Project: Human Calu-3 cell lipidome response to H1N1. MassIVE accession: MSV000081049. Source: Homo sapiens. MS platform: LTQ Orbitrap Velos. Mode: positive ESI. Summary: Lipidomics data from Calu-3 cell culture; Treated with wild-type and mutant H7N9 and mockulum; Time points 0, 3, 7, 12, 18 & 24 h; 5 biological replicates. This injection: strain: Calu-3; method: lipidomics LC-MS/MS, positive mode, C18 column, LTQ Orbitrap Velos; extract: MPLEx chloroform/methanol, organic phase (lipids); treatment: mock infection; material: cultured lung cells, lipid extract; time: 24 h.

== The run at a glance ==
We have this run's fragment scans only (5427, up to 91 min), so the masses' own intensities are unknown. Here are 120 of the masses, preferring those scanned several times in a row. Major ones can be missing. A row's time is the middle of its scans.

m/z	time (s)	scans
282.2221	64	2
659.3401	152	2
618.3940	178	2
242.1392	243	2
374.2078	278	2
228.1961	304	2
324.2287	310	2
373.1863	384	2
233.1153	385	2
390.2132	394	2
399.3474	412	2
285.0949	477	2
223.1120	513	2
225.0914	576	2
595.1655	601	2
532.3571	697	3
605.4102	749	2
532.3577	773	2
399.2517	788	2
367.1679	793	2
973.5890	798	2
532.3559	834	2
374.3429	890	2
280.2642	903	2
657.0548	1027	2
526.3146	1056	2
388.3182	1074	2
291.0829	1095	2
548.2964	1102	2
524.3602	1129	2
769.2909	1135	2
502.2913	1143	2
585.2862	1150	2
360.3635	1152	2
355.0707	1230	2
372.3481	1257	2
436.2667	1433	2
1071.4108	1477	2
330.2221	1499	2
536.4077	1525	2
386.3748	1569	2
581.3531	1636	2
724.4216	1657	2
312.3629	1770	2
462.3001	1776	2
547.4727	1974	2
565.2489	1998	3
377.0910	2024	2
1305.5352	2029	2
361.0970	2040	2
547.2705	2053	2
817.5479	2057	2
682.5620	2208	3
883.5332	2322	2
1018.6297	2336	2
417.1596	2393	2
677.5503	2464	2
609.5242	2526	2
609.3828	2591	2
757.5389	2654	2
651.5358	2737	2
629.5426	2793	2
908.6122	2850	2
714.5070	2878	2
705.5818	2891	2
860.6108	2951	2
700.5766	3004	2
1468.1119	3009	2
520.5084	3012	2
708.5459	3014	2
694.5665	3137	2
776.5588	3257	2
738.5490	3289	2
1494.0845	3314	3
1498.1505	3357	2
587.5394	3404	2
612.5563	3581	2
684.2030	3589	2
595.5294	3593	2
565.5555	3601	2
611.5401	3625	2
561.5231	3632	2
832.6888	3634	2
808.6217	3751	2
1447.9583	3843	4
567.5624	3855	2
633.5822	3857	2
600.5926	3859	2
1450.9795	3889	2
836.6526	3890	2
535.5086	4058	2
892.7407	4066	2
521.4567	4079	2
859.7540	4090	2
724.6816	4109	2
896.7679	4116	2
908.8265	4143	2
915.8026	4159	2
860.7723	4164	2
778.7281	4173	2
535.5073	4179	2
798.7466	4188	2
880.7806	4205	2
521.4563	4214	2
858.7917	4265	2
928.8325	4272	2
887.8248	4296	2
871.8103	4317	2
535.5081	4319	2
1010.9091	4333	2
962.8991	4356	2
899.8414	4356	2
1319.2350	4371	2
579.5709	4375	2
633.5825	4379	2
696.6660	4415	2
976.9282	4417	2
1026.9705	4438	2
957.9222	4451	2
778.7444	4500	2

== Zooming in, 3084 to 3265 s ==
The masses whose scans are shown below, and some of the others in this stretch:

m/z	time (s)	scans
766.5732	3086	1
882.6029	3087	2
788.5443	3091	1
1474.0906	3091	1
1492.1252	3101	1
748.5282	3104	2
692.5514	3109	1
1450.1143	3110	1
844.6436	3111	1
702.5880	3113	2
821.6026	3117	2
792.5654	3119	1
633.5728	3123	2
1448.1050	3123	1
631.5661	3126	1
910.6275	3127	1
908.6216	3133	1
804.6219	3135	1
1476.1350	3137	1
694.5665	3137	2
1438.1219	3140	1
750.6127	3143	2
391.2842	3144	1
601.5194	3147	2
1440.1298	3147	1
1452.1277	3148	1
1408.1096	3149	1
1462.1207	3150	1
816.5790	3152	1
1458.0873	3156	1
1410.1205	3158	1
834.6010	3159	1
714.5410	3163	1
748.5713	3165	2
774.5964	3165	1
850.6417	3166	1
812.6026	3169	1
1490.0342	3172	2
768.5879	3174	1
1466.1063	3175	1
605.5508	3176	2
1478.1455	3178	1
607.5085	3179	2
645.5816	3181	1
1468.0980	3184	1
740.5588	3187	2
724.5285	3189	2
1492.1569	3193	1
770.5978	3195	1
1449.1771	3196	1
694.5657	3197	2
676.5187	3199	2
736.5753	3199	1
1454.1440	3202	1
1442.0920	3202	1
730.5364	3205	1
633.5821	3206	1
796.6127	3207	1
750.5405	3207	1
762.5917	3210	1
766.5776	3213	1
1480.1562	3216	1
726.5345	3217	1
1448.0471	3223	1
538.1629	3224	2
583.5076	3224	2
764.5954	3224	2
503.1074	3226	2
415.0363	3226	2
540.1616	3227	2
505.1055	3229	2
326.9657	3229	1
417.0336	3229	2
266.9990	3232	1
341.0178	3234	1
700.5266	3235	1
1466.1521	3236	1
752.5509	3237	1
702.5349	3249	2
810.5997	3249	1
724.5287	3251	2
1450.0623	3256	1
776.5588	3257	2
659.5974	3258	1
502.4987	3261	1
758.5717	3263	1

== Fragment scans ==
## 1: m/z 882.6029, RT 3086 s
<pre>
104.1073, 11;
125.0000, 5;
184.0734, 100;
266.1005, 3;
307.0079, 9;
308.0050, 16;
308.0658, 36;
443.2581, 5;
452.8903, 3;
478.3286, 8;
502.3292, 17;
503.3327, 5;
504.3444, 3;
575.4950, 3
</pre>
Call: phosphatidylcholine; PC 44:10; C52H84NO8P; [M+H]+. Sum composition; the individual chains are not resolved.
Peak assignments:
  104.1073 C5H14NO+
  125.0000 C2H6O4P+
  184.0734 C5H15NO4P+
  308.0658 C11H17O8P+•
  478.3286 C24H49NO6P+

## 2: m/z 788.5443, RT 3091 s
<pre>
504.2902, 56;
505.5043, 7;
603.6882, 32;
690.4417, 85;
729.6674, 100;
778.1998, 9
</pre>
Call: Best ion formula, uncertain: C42H79NO10P+. A better scan would help confirm this.

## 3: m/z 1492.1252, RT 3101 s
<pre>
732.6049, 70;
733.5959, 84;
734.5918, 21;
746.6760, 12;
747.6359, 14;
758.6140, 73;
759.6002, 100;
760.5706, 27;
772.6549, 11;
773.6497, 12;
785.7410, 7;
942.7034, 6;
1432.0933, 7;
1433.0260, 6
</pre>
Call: Best ion formula, uncertain: C82H161N2O16P2+. This ion alone may not settle the call. Some main peaks are unassigned, so the spectrum may be mixed.

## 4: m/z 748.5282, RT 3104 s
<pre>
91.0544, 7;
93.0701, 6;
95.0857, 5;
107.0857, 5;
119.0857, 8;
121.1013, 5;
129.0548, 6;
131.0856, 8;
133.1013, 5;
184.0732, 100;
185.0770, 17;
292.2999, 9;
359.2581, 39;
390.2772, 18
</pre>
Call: Ion formula C43H75NO7P+; adduct and structure open. Class: Glycerophospholipids.
Peak assignments:
  91.0544 C7H7+
  93.0701 C7H9+
  95.0857 C7H11+
  107.0857 C8H11+
  119.0857 C9H11+
  121.1013 C9H13+
  129.0548 C6H9O3+
  131.0856 C10H11+
  133.1013 C10H13+
  184.0732 C5H15NO4P+
  292.2999 C20H38N+
  359.2581 C23H35O3+
  390.2772 C20H41NO4P+

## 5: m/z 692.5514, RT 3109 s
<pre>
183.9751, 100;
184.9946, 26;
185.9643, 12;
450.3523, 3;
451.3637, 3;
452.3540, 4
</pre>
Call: Best ion formula, uncertain: C38H77NO7P+. The selected precursor is its M+2 isotope peak.

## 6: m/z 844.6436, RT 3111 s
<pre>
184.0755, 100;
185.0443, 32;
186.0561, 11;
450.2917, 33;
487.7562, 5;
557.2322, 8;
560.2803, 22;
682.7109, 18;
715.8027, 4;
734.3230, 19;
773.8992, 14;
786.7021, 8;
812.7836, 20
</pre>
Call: Probably PS O-41:2, C47H90NO9P, as [M+H]+.
Peak assignments:
  184.0755 C12H10NO+
  185.0443 C8H9O5+
  186.0561 C11H8NO2+

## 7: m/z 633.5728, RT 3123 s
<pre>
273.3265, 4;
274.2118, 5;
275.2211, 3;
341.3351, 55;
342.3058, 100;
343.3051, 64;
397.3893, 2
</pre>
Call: Best ion formula, uncertain: C41H75O4+. The selected precursor is its M+2 isotope peak.

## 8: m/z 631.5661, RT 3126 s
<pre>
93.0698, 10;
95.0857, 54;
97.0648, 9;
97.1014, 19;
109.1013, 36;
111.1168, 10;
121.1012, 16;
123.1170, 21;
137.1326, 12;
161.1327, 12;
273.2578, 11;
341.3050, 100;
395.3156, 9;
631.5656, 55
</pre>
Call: C41H75O4+; most likely C41H76O5 as [M+H-H2O]+. No structure assigned. Class: Glycerolipids.
Peak assignments:
  93.0698 C7H9+
  95.0857 C7H11+
  97.0648 C6H9O+
  97.1014 C7H13+
  109.1013 C8H13+
  111.1168 C8H15+
  121.1012 C9H13+
  123.1170 C9H15+
  137.1326 C10H17+
  161.1327 C12H17+
  273.2578 C20H33+
  341.3050 C21H41O3+
  395.3156 C24H43O4+
  631.5656 C41H75O4+ (precursor)

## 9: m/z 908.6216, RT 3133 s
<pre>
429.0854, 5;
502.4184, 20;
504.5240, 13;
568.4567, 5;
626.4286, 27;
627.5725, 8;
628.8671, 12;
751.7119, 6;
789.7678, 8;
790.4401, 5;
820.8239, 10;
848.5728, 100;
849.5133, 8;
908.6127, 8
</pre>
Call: Best ion formula, uncertain: C47H91NO13P+. This ion alone may not settle the call.

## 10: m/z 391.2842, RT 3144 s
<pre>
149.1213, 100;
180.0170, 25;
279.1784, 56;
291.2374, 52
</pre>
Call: Best ion formula, uncertain: C24H39O4+.

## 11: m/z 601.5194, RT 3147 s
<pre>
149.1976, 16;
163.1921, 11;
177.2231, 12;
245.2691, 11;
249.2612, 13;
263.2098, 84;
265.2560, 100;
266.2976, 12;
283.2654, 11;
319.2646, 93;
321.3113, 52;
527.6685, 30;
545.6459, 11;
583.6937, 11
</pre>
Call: Best ion formula, uncertain: C39H69O4+.

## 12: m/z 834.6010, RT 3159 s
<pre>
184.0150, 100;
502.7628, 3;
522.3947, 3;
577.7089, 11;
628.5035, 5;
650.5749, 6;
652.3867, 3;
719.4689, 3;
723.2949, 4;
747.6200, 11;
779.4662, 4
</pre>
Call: Tentatively the lipid PC 40:6 (C48H84NO8P, [M+H]+).
Peak assignments:
  184.0150 C7H7NO3P+
  628.5035 C36H71NO5P+
  650.5749 C40H76NO5+

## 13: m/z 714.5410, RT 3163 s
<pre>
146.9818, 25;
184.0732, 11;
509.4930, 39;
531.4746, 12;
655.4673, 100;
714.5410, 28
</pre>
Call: Probably PC O-30:0, C38H78NO7P, as [M+Na]+.
Peak assignments:
  146.9818 C2H5NaO4P+
  509.4930 C33H65O3+
  655.4673 C35H69NaO7P+ (C3H9N lost)
  714.5410 C38H78NNaO7P+ (precursor)

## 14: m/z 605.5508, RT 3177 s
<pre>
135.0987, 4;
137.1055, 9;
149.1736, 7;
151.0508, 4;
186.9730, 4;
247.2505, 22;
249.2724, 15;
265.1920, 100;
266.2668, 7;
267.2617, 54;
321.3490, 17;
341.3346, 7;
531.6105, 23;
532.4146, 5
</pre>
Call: Ion formula C39H73O4+; adduct and structure open. A better scan would help confirm this.

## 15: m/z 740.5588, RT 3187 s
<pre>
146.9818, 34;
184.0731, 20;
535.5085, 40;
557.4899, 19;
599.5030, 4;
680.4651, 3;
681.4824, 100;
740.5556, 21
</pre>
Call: Tentatively the lipid PC O-32:1 (C40H80NO7P, [M+Na]+).
Peak assignments:
  146.9818 C2H5NaO4P+
  557.4899 C35H66NaO3+
  681.4824 C37H71NaO7P+ (C3H9N lost)
  740.5556 C40H80NNaO7P+ (precursor)

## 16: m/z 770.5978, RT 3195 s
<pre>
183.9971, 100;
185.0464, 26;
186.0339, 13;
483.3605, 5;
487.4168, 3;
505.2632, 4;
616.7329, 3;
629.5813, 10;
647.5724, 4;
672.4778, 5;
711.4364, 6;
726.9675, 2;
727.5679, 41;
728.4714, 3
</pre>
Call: Best ion formula, uncertain: C44H83NO7P+. The selected precursor is its M+2 isotope peak.

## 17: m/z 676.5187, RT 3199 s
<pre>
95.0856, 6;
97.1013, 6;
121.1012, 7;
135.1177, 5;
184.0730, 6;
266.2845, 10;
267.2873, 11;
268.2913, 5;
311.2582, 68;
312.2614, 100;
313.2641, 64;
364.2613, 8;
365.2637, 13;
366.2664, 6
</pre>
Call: Fragments with one fitting formula: 121.1012 C9H13+, 97.1013 C7H13+, 95.0856 C7H11+. Formula: undetermined. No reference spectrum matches.

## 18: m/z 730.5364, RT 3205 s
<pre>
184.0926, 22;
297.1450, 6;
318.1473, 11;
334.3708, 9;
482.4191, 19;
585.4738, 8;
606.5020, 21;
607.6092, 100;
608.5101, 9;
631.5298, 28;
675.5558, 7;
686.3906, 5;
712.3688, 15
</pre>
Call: Best ion formula, uncertain: C40H77NO8P+. A better scan would help confirm this.

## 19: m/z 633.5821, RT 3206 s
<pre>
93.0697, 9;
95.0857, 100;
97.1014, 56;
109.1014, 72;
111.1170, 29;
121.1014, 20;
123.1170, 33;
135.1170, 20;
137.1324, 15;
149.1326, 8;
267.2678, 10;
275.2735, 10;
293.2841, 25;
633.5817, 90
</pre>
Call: Best ion formula, uncertain: C41H77O4+.
Peak assignments:
  93.0697 C7H9+
  95.0857 C7H11+
  97.1014 C7H13+
  109.1014 C8H13+
  111.1170 C8H15+
  121.1014 C9H13+
  123.1170 C9H15+
  135.1170 C10H15+
  137.1324 C10H17+
  149.1326 C11H17+
  267.2678 C18H35O+
  275.2735 C20H35+
  293.2841 C20H37O+
  633.5817 C41H77O4+ (precursor)

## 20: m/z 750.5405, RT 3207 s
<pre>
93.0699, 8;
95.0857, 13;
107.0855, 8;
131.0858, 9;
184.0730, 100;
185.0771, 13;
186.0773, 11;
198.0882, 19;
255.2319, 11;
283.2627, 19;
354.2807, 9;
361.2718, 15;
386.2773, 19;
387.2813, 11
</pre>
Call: Best ion formula, uncertain: C43H77NO7P+. A better scan would help confirm this.
Peak assignments:
  93.0699 C7H9+
  95.0857 C7H11+
  107.0855 C8H11+
  131.0858 C10H11+
  184.0730 C5H15NO4P+
  198.0882 C6H17NO4P+
  255.2319 C16H31O2+
  283.2627 C18H35O2+
  354.2807 C24H36NO+

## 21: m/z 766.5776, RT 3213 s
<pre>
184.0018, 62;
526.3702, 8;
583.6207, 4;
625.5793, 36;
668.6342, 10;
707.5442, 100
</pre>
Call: Best ion formula, uncertain: C44H81NO7P+. A better scan would help confirm this.

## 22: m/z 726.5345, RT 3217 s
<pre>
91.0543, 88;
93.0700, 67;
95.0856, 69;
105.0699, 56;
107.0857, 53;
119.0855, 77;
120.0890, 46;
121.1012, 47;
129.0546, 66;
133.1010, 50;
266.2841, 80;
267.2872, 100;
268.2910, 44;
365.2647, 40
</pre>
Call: Fragments with one fitting formula: 133.1010 C10H13+, 121.1012 C9H13+, 119.0855 C9H11+, 107.0857 C8H11+, 105.0699 C8H9+, 95.0856 C7H11+, 93.0700 C7H9+, 91.0543 C7H7+. Formula: undetermined. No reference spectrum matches.

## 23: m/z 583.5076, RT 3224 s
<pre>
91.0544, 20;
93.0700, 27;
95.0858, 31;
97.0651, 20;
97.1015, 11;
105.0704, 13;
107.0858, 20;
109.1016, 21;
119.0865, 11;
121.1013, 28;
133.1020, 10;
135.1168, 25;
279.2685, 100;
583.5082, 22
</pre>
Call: Best ion formula, uncertain: C39H67O3+.
Peak assignments:
  91.0544 C7H7+
  93.0700 C7H9+
  95.0858 C7H11+
  97.0651 C6H9O+
  97.1015 C7H13+
  105.0704 C8H9+
  107.0858 C8H11+
  109.1016 C8H13+
  119.0865 C9H11+
  121.1013 C9H13+
  133.1020 C10H13+
  135.1168 C10H15+
  279.2685 C19H35O+
  583.5082 C39H67O3+ (precursor)

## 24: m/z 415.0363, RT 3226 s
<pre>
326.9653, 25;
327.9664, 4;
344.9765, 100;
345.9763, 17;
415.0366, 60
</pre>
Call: Likely inorganic or metal-containing ion.

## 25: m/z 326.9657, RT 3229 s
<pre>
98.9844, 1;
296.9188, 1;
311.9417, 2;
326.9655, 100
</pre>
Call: Likely inorganic or metal-containing ion. A better scan would help confirm this.

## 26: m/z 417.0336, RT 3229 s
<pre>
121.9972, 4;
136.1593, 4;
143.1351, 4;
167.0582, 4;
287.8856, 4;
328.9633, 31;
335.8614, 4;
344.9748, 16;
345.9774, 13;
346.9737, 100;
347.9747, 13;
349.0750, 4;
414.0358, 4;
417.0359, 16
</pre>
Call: Likely inorganic or metal-containing ion.

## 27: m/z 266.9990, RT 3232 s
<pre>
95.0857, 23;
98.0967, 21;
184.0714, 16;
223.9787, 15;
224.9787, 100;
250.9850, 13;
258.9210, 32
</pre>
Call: Likely inorganic or metal-containing ion.

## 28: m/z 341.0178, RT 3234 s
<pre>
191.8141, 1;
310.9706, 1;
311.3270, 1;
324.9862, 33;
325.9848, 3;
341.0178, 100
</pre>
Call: Likely inorganic or metal-containing ion.

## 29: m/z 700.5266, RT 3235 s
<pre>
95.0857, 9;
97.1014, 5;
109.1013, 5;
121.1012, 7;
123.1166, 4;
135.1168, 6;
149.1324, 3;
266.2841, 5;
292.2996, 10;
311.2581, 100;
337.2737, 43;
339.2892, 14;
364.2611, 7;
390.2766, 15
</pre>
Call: C39H75NO7P+; most likely C39H74NO7P as [M+H]+. No structure assigned.
Peak assignments:
  95.0857 C7H11+
  97.1014 C7H13+
  109.1013 C8H13+
  121.1012 C9H13+
  123.1166 C9H15+
  135.1168 C10H15+
  266.2841 C18H36N+
  292.2996 C20H38N+
  311.2581 C19H35O3+
  337.2737 C21H37O3+
  339.2892 C21H39O3+
  364.2611 C18H39NO4P+
  390.2766 C20H41NO4P+

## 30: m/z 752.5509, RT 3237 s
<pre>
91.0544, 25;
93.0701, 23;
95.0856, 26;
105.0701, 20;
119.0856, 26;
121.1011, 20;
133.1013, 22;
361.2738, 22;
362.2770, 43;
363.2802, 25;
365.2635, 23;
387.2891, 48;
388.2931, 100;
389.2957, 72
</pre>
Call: Fragments with one fitting formula: 133.1013 C10H13+, 121.1011 C9H13+, 119.0856 C9H11+, 105.0701 C8H9+, 95.0856 C7H11+, 93.0701 C7H9+, 91.0544 C7H7+. Formula: undetermined. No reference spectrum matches.

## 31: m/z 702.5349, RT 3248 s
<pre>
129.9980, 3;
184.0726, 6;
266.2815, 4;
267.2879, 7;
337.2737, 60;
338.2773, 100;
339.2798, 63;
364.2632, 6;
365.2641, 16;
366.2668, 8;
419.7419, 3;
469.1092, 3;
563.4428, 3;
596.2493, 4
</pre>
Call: Best ion formula, uncertain: C39H75NO7P+. Class: Glycerophospholipids. The selected precursor is its M+2 isotope peak.

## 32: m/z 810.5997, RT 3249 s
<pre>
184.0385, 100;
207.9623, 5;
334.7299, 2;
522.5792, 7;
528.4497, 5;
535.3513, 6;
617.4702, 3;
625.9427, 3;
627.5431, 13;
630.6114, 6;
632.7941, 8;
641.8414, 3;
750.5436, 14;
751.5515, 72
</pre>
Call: C46H85NO8P+; most likely C46H84NO8P as [M+H]+. No structure assigned. Class: Glycerophospholipids.
Peak assignments:
  184.0385 C11H6NO2+
  750.5436 C43H77NO7P+ (C3H8O lost)
  751.5515 C43H78NO7P+•

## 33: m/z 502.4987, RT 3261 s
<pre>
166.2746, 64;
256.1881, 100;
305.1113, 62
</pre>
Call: Best ion formula, uncertain: C34H64NO+. This ion alone may not settle the call.

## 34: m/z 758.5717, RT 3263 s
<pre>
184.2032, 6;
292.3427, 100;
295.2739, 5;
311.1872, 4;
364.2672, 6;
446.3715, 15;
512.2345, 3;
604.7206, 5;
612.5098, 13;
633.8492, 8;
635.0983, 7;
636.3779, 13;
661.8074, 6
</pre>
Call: Ion formula C42H81NO8P+; adduct and structure open. A better scan would help confirm this.

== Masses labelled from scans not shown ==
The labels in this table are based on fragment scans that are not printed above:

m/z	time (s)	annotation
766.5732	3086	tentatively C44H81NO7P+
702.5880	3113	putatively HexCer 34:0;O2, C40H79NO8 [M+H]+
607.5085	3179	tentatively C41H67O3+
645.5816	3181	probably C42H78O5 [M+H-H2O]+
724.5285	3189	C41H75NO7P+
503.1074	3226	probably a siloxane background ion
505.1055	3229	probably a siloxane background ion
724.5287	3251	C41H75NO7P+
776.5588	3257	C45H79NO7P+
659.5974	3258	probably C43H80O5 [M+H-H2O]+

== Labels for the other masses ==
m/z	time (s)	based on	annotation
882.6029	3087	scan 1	PC 44:10, C52H84NO8P [M+H]+
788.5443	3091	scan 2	tentatively C42H79NO10P+
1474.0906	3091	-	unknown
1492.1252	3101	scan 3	tentatively C82H161N2O16P2+ (the spectrum may be mixed)
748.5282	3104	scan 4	C43H75NO7P+
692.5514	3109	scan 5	perhaps an isotope peak of C38H77NO7P+
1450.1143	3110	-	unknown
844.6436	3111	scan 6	likely PS O-41:2, C47H90NO9P [M+H]+
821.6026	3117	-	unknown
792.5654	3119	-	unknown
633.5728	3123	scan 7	perhaps an isotope peak of C41H75O4+
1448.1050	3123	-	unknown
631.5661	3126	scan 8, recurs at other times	probably C41H76O5 [M+H-H2O]+ (perhaps background, or a peak's tail)
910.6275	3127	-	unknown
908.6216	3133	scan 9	tentatively C47H91NO13P+
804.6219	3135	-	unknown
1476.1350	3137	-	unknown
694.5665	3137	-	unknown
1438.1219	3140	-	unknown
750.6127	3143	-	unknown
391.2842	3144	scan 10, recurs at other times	tentatively C24H39O4+ (perhaps background, or a peak's tail)
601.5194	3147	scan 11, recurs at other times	tentatively C39H69O4+ (perhaps background, or a peak's tail)
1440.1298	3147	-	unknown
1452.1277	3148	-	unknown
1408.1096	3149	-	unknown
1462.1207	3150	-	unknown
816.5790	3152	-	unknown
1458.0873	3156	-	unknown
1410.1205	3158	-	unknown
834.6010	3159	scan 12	tentatively PC 40:6, C48H84NO8P [M+H]+
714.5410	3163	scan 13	likely PC O-30:0, C38H78NO7P [M+Na]+
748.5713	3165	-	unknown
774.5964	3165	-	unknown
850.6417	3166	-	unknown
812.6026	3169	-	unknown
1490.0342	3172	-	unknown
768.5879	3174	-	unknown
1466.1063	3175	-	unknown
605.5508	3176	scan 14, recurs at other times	probably C39H73O4+ (perhaps background, or a peak's tail)
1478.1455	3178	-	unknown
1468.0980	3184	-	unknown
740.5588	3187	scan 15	tentatively PC O-32:1, C40H80NO7P [M+Na]+
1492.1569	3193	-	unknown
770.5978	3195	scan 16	perhaps an isotope peak of C44H83NO7P+
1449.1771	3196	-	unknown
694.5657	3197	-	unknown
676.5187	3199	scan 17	unknown
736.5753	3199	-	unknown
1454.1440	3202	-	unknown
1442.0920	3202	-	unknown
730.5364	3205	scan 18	tentatively C40H77NO8P+
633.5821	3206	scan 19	tentatively C41H77O4+
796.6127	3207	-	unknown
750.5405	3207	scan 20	tentatively C43H77NO7P+
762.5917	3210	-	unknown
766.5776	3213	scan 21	tentatively C44H81NO7P+
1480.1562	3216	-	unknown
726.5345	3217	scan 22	unknown
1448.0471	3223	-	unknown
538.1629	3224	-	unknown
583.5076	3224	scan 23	tentatively C39H67O3+
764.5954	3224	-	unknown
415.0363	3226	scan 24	probably an inorganic or metal-containing ion
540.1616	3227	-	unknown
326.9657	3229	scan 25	probably an inorganic or metal-containing ion
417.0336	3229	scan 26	probably an inorganic or metal-containing ion
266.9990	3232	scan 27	probably an inorganic or metal-containing ion
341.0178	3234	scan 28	probably an inorganic or metal-containing ion
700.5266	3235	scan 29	probably C39H74NO7P [M+H]+
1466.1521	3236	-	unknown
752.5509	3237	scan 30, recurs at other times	unknown (perhaps background, or a peak's tail)
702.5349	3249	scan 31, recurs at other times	perhaps an isotope peak of C39H75NO7P+ (perhaps background, or a peak's tail)
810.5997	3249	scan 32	probably C46H84NO8P [M+H]+
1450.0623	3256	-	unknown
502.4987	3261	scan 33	tentatively C34H64NO+
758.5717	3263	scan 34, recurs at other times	probably C42H81NO8P+ (perhaps background, or a peak's tail)